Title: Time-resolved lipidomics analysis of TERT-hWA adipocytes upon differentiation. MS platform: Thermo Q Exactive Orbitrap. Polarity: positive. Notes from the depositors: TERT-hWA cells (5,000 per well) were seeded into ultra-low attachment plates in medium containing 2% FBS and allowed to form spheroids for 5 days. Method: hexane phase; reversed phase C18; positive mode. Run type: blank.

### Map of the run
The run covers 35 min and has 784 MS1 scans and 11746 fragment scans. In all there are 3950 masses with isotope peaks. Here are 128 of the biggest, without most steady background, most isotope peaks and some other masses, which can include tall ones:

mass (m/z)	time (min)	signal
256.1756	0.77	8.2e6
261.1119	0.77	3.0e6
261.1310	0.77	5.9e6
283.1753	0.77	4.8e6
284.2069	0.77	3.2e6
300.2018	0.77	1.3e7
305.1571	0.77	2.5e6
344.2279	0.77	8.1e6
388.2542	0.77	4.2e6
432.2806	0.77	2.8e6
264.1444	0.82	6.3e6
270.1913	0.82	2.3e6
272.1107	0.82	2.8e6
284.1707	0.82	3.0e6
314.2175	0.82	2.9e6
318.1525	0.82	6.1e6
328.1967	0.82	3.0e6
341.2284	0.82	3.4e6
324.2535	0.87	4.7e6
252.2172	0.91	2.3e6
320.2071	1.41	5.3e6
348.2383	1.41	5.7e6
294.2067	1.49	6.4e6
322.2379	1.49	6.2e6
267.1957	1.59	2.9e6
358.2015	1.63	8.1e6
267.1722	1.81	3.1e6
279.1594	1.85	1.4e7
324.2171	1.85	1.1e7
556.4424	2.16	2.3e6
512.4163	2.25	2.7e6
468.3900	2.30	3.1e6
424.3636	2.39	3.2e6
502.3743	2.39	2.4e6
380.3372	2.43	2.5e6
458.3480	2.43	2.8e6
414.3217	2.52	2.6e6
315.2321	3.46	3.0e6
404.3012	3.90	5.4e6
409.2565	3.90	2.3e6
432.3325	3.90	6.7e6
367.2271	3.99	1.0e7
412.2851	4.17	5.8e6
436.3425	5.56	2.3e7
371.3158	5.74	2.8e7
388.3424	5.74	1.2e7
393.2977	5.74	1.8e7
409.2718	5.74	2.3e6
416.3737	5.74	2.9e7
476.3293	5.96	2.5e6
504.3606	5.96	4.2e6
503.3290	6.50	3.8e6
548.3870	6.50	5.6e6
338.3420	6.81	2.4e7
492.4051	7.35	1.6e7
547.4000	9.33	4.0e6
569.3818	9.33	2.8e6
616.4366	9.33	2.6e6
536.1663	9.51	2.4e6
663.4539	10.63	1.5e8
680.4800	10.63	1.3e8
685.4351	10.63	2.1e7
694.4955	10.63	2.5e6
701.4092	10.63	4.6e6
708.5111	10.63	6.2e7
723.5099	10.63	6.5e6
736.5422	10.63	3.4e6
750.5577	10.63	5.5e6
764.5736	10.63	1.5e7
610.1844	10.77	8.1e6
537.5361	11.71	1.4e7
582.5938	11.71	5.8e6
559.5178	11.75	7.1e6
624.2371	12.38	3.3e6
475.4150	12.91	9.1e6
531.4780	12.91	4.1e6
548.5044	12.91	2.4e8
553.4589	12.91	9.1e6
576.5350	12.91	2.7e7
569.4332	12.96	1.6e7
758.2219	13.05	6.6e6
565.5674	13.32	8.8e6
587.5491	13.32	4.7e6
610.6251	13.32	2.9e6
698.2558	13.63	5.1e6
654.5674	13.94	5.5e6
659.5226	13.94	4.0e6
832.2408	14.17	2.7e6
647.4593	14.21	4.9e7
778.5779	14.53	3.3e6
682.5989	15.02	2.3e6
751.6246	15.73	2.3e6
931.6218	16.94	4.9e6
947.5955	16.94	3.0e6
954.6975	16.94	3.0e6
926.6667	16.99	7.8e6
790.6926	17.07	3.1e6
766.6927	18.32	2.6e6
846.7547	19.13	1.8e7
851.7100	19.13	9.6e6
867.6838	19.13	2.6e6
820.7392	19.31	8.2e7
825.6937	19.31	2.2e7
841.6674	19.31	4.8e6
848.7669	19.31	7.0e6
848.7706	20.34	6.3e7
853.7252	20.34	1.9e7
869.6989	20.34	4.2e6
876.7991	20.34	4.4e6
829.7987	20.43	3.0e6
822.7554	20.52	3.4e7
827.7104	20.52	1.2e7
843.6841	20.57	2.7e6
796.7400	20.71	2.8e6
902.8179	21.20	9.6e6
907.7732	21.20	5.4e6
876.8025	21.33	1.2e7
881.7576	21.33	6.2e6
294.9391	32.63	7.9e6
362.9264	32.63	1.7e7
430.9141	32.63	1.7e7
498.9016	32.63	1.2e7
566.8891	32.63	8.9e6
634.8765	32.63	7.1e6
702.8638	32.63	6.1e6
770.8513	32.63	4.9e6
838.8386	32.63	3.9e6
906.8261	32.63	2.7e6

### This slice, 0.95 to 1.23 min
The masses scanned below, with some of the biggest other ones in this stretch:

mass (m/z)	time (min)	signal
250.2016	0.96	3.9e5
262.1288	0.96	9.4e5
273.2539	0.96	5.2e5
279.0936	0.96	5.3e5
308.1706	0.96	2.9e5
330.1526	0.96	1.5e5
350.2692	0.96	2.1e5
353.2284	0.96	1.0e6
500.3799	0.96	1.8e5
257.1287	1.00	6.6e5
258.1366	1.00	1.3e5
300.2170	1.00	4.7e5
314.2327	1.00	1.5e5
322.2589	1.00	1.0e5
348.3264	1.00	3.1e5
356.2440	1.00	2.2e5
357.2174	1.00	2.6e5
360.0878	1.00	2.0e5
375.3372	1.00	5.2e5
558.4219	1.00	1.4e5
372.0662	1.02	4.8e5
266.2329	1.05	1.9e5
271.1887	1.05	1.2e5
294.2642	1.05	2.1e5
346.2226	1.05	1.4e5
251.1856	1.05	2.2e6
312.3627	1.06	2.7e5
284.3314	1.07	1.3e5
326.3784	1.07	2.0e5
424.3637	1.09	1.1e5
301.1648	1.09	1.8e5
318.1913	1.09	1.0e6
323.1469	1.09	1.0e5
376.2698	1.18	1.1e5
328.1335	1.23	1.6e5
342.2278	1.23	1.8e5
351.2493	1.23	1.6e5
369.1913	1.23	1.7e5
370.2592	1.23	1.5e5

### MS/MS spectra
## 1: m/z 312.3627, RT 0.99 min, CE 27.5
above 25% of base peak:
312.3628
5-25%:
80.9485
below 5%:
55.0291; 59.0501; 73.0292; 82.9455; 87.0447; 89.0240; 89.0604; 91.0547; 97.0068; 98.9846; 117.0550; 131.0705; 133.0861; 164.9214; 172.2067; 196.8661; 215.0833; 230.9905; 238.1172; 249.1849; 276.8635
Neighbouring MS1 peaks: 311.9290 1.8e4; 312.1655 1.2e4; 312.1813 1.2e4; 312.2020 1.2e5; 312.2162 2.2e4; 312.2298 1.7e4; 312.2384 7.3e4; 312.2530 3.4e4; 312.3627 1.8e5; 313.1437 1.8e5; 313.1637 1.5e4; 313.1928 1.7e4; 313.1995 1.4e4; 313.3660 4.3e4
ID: By mass alone: 172.2067 C11H26N+, 91.0547 C7H7+, 89.0604 C4H9O2+, 89.0240 C3H5O3+, 87.0447 C4H7O2+, 55.0291 C2H3N2+. Commonly read as 91.0547 (benzyl or tropylium), 89.0604 (polyethylene glycol unit), though other structures fit. The spectrum may be mixed.

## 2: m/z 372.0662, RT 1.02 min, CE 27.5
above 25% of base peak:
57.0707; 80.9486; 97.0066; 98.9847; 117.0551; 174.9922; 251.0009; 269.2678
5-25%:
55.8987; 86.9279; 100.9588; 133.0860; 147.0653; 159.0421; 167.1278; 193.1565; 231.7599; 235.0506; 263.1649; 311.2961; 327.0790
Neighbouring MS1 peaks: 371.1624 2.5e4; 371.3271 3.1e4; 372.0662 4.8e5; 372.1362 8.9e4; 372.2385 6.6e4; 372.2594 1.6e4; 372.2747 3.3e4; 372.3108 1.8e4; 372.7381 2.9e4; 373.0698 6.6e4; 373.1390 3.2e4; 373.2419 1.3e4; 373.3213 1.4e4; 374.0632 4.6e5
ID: By mass alone: 147.0653 C6H11O4+, 133.0860 C6H13O3+, 117.0551 C5H9O3+. Commonly read as 133.0860 (polyethylene glycol unit), though other structures fit.

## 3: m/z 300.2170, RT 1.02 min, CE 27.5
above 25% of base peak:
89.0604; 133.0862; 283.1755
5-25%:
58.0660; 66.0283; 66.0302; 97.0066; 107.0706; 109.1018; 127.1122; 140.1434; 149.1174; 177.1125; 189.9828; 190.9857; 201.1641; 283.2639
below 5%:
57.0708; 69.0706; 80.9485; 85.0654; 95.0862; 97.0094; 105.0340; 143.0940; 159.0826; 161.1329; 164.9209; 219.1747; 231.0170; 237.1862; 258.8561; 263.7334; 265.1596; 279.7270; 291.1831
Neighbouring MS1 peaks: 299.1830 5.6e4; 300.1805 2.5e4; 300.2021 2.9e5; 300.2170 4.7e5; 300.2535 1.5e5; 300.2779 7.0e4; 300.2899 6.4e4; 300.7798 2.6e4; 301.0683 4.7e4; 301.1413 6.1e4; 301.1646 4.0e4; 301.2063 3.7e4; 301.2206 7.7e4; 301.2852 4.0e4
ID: Ion formula probably C16H30NO4+. The spectrum may be mixed.
Assigned peaks:
219.1747 = C15H23O+
201.1641 = C15H21+
161.1329 = C12H17+
149.1174 = C7H17O3+
127.1122 = C8H15O+
109.1018 = C8H13+
107.0706 = C4H11O3+
95.0862 = C7H11+
57.0708 = C4H9+

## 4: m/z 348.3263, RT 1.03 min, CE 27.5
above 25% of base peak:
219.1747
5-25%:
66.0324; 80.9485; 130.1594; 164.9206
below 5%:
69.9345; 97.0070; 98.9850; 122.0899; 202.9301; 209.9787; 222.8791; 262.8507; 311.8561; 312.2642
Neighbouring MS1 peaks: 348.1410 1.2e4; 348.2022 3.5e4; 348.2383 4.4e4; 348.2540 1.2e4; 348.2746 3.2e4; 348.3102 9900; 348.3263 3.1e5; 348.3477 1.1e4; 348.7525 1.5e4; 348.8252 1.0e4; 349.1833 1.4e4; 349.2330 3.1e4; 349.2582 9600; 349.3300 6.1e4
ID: Ranked ion formulas (unconfirmed): C23H42NO+, score 0.42. By mass alone: 130.1594 C8H20N+.

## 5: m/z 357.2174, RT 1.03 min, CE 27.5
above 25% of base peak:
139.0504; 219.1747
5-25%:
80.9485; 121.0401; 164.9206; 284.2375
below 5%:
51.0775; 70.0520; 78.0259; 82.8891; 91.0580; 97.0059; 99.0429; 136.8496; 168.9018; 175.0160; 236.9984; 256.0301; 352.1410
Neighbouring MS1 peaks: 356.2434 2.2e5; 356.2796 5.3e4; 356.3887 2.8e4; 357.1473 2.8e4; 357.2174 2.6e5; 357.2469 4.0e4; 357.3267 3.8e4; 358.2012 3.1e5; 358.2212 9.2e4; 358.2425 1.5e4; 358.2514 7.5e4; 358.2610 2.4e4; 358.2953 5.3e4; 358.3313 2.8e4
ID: Ranked ion formulas (unconfirmed): C21H29N2O3+, score 0.49. By mass alone: 139.0504 C6H7N2O2+.

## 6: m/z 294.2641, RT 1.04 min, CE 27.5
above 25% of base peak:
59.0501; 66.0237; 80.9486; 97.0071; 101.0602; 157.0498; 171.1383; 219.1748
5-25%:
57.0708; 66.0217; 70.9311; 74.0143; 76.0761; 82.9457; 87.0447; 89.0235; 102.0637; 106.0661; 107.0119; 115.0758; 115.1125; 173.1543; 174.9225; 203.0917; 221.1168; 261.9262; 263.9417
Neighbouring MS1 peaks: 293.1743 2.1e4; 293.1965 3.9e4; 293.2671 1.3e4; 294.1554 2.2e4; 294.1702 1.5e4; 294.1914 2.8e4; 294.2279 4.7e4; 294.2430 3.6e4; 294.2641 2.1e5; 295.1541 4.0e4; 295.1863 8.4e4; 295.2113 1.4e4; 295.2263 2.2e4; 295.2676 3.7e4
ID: Ion formula probably C15H36NO4+. Some main peaks are unassigned, so the spectrum may be mixed.

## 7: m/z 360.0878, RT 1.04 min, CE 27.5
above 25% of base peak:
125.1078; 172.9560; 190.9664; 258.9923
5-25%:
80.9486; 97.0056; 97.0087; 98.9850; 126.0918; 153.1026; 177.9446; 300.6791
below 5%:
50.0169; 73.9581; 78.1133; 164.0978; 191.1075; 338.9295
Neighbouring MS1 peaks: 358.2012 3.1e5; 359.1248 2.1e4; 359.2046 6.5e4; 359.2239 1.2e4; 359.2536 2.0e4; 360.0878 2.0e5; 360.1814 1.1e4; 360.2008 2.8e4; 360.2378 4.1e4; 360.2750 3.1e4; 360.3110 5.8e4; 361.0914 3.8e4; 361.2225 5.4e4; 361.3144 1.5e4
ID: Ranked ion formulas (unconfirmed): C15H20Cl2N3O3+, score 0.48; C14H20ClN3O4P+, score 0.08. By mass alone: 153.1026 C8H13N2O+, 126.0918 C7H12NO+, 125.1078 C7H13N2+.

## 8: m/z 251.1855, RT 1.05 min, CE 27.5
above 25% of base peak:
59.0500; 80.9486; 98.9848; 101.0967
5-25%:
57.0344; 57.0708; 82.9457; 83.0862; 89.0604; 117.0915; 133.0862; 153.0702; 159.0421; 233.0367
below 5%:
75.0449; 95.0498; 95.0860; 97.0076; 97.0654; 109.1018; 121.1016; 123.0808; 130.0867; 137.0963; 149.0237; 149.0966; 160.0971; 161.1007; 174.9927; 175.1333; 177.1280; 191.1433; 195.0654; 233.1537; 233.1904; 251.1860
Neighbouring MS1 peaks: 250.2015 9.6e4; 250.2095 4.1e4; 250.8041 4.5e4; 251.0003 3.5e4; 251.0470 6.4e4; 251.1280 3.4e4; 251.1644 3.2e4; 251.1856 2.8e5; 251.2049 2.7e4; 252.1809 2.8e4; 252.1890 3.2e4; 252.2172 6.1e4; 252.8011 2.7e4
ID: Ion C12H27O5+, likely [M+H]+ of C12H26O5; structure open. Class: Organooxygen compounds.
Possible structures for C12H26O5 [M+H]+ (probability):
Tetrapropylene glycol, CC(O)COC(C)COC(C)COC(C)CO, p=0.31
1-[2-[2-(2-hydroxypropoxy)propoxy]propoxy]propan-2-ol, CC(O)COCC(C)OCC(C)OCC(C)O, p=0.06
3-[3-[3-(3-hydroxypropoxy)propoxy]propoxy]propan-1-ol, OCCCOCCCOCCCOCCCO, p=0.05
CC(O)COC(C)COCC(C)OCC(C)O, p=0.03
something else, p=0.55
Assigned peaks:
251.1860 = precursor
133.0862 = C6H13O3+
123.0808 = C8H11O+
117.0915 = C6H13O2+
101.0967 = C6H13O+
95.0860 = C7H11+
89.0604 = C4H9O2+
83.0862 = C6H11+
59.0500 = C3H7O+
57.0708 = C4H9+
57.0344 = C3H5O+

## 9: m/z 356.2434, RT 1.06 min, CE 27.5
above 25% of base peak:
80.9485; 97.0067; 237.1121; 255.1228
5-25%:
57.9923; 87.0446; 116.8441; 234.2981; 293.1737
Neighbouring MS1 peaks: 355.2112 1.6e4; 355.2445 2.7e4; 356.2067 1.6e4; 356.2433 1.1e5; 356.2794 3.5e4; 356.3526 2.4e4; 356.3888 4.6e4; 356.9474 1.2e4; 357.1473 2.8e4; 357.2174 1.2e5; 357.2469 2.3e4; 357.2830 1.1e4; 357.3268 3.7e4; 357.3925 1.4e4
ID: Ion formula probably C19H34NO5+. This scan alone may not settle the call. The spectrum may be mixed.

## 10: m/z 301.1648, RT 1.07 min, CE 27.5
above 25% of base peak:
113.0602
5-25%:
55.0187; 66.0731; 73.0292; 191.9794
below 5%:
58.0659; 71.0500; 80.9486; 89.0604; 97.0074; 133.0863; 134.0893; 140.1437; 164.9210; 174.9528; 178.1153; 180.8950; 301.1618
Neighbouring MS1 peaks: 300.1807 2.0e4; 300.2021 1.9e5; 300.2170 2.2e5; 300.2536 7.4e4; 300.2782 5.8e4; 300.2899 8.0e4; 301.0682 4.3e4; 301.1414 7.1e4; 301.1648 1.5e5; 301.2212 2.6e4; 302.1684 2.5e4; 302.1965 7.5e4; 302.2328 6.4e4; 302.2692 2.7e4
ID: Ion formula probably C15H25O6+. The spectrum may be mixed.
Assigned peaks:
301.1618 = precursor
113.0602 = C6H9O2+
73.0292 = C3H5O2+
55.0187 = C3H3O+

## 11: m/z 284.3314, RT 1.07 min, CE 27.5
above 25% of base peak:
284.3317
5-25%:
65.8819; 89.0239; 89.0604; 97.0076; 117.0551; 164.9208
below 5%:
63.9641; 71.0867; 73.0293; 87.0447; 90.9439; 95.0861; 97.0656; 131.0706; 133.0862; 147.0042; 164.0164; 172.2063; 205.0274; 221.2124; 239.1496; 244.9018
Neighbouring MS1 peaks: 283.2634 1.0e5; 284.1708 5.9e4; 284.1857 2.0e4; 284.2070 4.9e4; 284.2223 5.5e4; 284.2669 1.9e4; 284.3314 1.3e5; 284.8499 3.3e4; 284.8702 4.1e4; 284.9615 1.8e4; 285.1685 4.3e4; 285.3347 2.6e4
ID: Ion formula probably C19H42N+. The call may need more than this one scan. The spectrum may be mixed.

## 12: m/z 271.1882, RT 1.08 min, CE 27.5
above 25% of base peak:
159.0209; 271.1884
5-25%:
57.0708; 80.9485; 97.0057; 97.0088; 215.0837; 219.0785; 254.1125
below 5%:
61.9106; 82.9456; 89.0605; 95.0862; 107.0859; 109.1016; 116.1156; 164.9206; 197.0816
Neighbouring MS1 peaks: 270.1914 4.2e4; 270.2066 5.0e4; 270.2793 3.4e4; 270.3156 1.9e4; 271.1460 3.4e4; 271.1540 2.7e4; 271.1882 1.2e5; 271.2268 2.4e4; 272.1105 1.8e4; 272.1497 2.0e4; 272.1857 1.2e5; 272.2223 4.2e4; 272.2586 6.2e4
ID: No annotation. The spectrum may be mixed.

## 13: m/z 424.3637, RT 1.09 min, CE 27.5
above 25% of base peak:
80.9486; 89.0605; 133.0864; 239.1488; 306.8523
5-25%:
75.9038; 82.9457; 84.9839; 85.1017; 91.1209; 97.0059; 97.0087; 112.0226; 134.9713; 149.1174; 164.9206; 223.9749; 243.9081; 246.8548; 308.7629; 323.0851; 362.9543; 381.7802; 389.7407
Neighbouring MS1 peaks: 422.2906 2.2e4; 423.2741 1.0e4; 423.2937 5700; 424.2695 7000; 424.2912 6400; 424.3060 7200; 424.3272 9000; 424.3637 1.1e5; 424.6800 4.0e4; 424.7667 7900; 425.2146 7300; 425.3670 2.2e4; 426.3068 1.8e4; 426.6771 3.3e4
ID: The ion is C22H50NO6+. Some main peaks are unassigned, so the spectrum may be mixed.

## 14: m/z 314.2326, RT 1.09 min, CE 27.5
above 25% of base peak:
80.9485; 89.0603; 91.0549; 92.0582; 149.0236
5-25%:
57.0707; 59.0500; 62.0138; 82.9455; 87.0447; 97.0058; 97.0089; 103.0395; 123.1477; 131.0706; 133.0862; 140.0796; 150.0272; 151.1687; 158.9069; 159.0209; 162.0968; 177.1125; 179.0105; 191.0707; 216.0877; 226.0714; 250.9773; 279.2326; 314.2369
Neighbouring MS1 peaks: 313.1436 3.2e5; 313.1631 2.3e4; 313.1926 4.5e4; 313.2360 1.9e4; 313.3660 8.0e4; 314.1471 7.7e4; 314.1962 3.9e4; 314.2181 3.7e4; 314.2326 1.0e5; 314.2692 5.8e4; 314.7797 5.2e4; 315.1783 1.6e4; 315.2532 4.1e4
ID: Ion formula probably C17H32NO4+. The spectrum may be mixed.

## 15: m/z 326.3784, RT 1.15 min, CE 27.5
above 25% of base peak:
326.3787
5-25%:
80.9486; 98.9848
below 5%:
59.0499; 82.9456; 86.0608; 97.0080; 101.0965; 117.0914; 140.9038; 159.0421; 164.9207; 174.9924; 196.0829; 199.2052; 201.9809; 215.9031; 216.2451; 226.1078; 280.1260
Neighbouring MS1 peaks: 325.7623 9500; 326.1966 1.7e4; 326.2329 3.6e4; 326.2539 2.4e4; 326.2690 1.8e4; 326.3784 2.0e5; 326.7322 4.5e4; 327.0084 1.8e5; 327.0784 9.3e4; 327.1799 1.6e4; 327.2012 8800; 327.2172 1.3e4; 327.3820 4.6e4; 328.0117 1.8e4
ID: By mass alone: 117.0914 C6H13O2+, 101.0965 C6H13O+.

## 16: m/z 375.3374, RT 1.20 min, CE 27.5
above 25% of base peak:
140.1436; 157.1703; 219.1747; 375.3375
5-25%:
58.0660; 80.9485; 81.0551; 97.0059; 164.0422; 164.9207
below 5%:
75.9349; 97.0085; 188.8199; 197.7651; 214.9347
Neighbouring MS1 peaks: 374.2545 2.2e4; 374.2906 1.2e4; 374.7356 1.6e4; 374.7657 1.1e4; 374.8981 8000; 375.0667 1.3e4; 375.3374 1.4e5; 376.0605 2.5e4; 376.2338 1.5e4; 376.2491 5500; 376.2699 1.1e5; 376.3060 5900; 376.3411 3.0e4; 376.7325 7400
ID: Ion C24H43N2O+, likely [M+H]+ of C24H42N2O; structure open. Class: Benzene and substituted derivatives.
Possible structures for C24H42N2O [M+H]+ (probability):
CC1(C)CC(NCc2cc(C(C)(C)C)c(O)c(C(C)(C)C)c2)CC(C)(C)N1, p=0.48
CC1(C)CC(NCc2cc(C(C)(C)C)cc(C(C)(C)C)c2O)CC(C)(C)N1, p=0.11
something else, p=0.41
Assigned peaks:
375.3375 = precursor
219.1747 = C15H23O+
157.1703 = C9H21N2+
140.1436 = C9H18N+
58.0660 = C3H8N+

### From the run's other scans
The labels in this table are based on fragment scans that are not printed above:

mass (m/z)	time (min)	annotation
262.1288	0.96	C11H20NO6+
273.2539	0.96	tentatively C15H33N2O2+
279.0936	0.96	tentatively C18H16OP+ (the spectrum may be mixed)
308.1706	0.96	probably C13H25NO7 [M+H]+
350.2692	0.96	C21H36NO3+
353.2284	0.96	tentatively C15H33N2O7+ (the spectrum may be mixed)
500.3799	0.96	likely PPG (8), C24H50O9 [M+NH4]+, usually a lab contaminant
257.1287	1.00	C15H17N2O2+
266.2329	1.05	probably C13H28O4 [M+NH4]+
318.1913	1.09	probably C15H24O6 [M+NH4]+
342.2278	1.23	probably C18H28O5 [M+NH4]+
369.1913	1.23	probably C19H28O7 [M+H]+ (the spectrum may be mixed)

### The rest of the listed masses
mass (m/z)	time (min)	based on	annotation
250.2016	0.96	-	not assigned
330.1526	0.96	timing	probably [M+Na]+ of the molecule that gives 308.1706 (C13H25NO7)
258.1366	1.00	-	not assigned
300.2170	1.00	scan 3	tentatively C16H30NO4+ (the spectrum may be mixed)
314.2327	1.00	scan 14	tentatively C17H32NO4+ (the spectrum may be mixed)
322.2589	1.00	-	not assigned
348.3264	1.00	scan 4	not assigned
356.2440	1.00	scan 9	tentatively C19H34NO5+ (the spectrum may be mixed)
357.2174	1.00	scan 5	not assigned
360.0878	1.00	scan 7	not assigned
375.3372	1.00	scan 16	probably C24H42N2O [M+H]+
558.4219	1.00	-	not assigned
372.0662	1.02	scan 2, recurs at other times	not assigned (perhaps background, or a peak's tail)
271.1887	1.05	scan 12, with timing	probably [M+Na]+ of the molecule that gives 266.2329 (C13H28O4)
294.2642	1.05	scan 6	tentatively C15H36NO4+ (the spectrum may be mixed)
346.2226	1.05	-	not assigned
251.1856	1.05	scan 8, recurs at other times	probably C12H26O5 [M+H]+ (perhaps background, or a peak's tail)
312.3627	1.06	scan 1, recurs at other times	not assigned (perhaps background, or a peak's tail)
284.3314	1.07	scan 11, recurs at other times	tentatively C19H42N+ (the spectrum may be mixed) (perhaps background, or a peak's tail)
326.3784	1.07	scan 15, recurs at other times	not assigned (perhaps background, or a peak's tail)
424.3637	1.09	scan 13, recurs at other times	probably C22H50NO6+ (the spectrum may be mixed) (perhaps background, or a peak's tail)
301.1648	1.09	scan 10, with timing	probably [M+H]+ of the molecule that gives 318.1913 (C15H24O6)
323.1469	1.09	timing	probably [M+Na]+ of the molecule that gives 318.1913 (C15H24O6)
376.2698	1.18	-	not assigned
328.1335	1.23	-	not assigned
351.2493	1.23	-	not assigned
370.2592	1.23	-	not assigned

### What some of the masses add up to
- At 0.96 min, 2 masses probably come from one molecule, C13H25NO7: 308.1706 [M+H]+ and 330.1526 [M+Na]+.
- At 1.05 min, 2 masses probably come from one molecule, C13H28O4: 266.2329 [M+NH4]+ and 271.1887 [M+Na]+.
- At 1.09 min, 3 masses probably come from one molecule, C15H24O6: 318.1913 [M+NH4]+, 301.1648 [M+H]+ and 323.1469 [M+Na]+.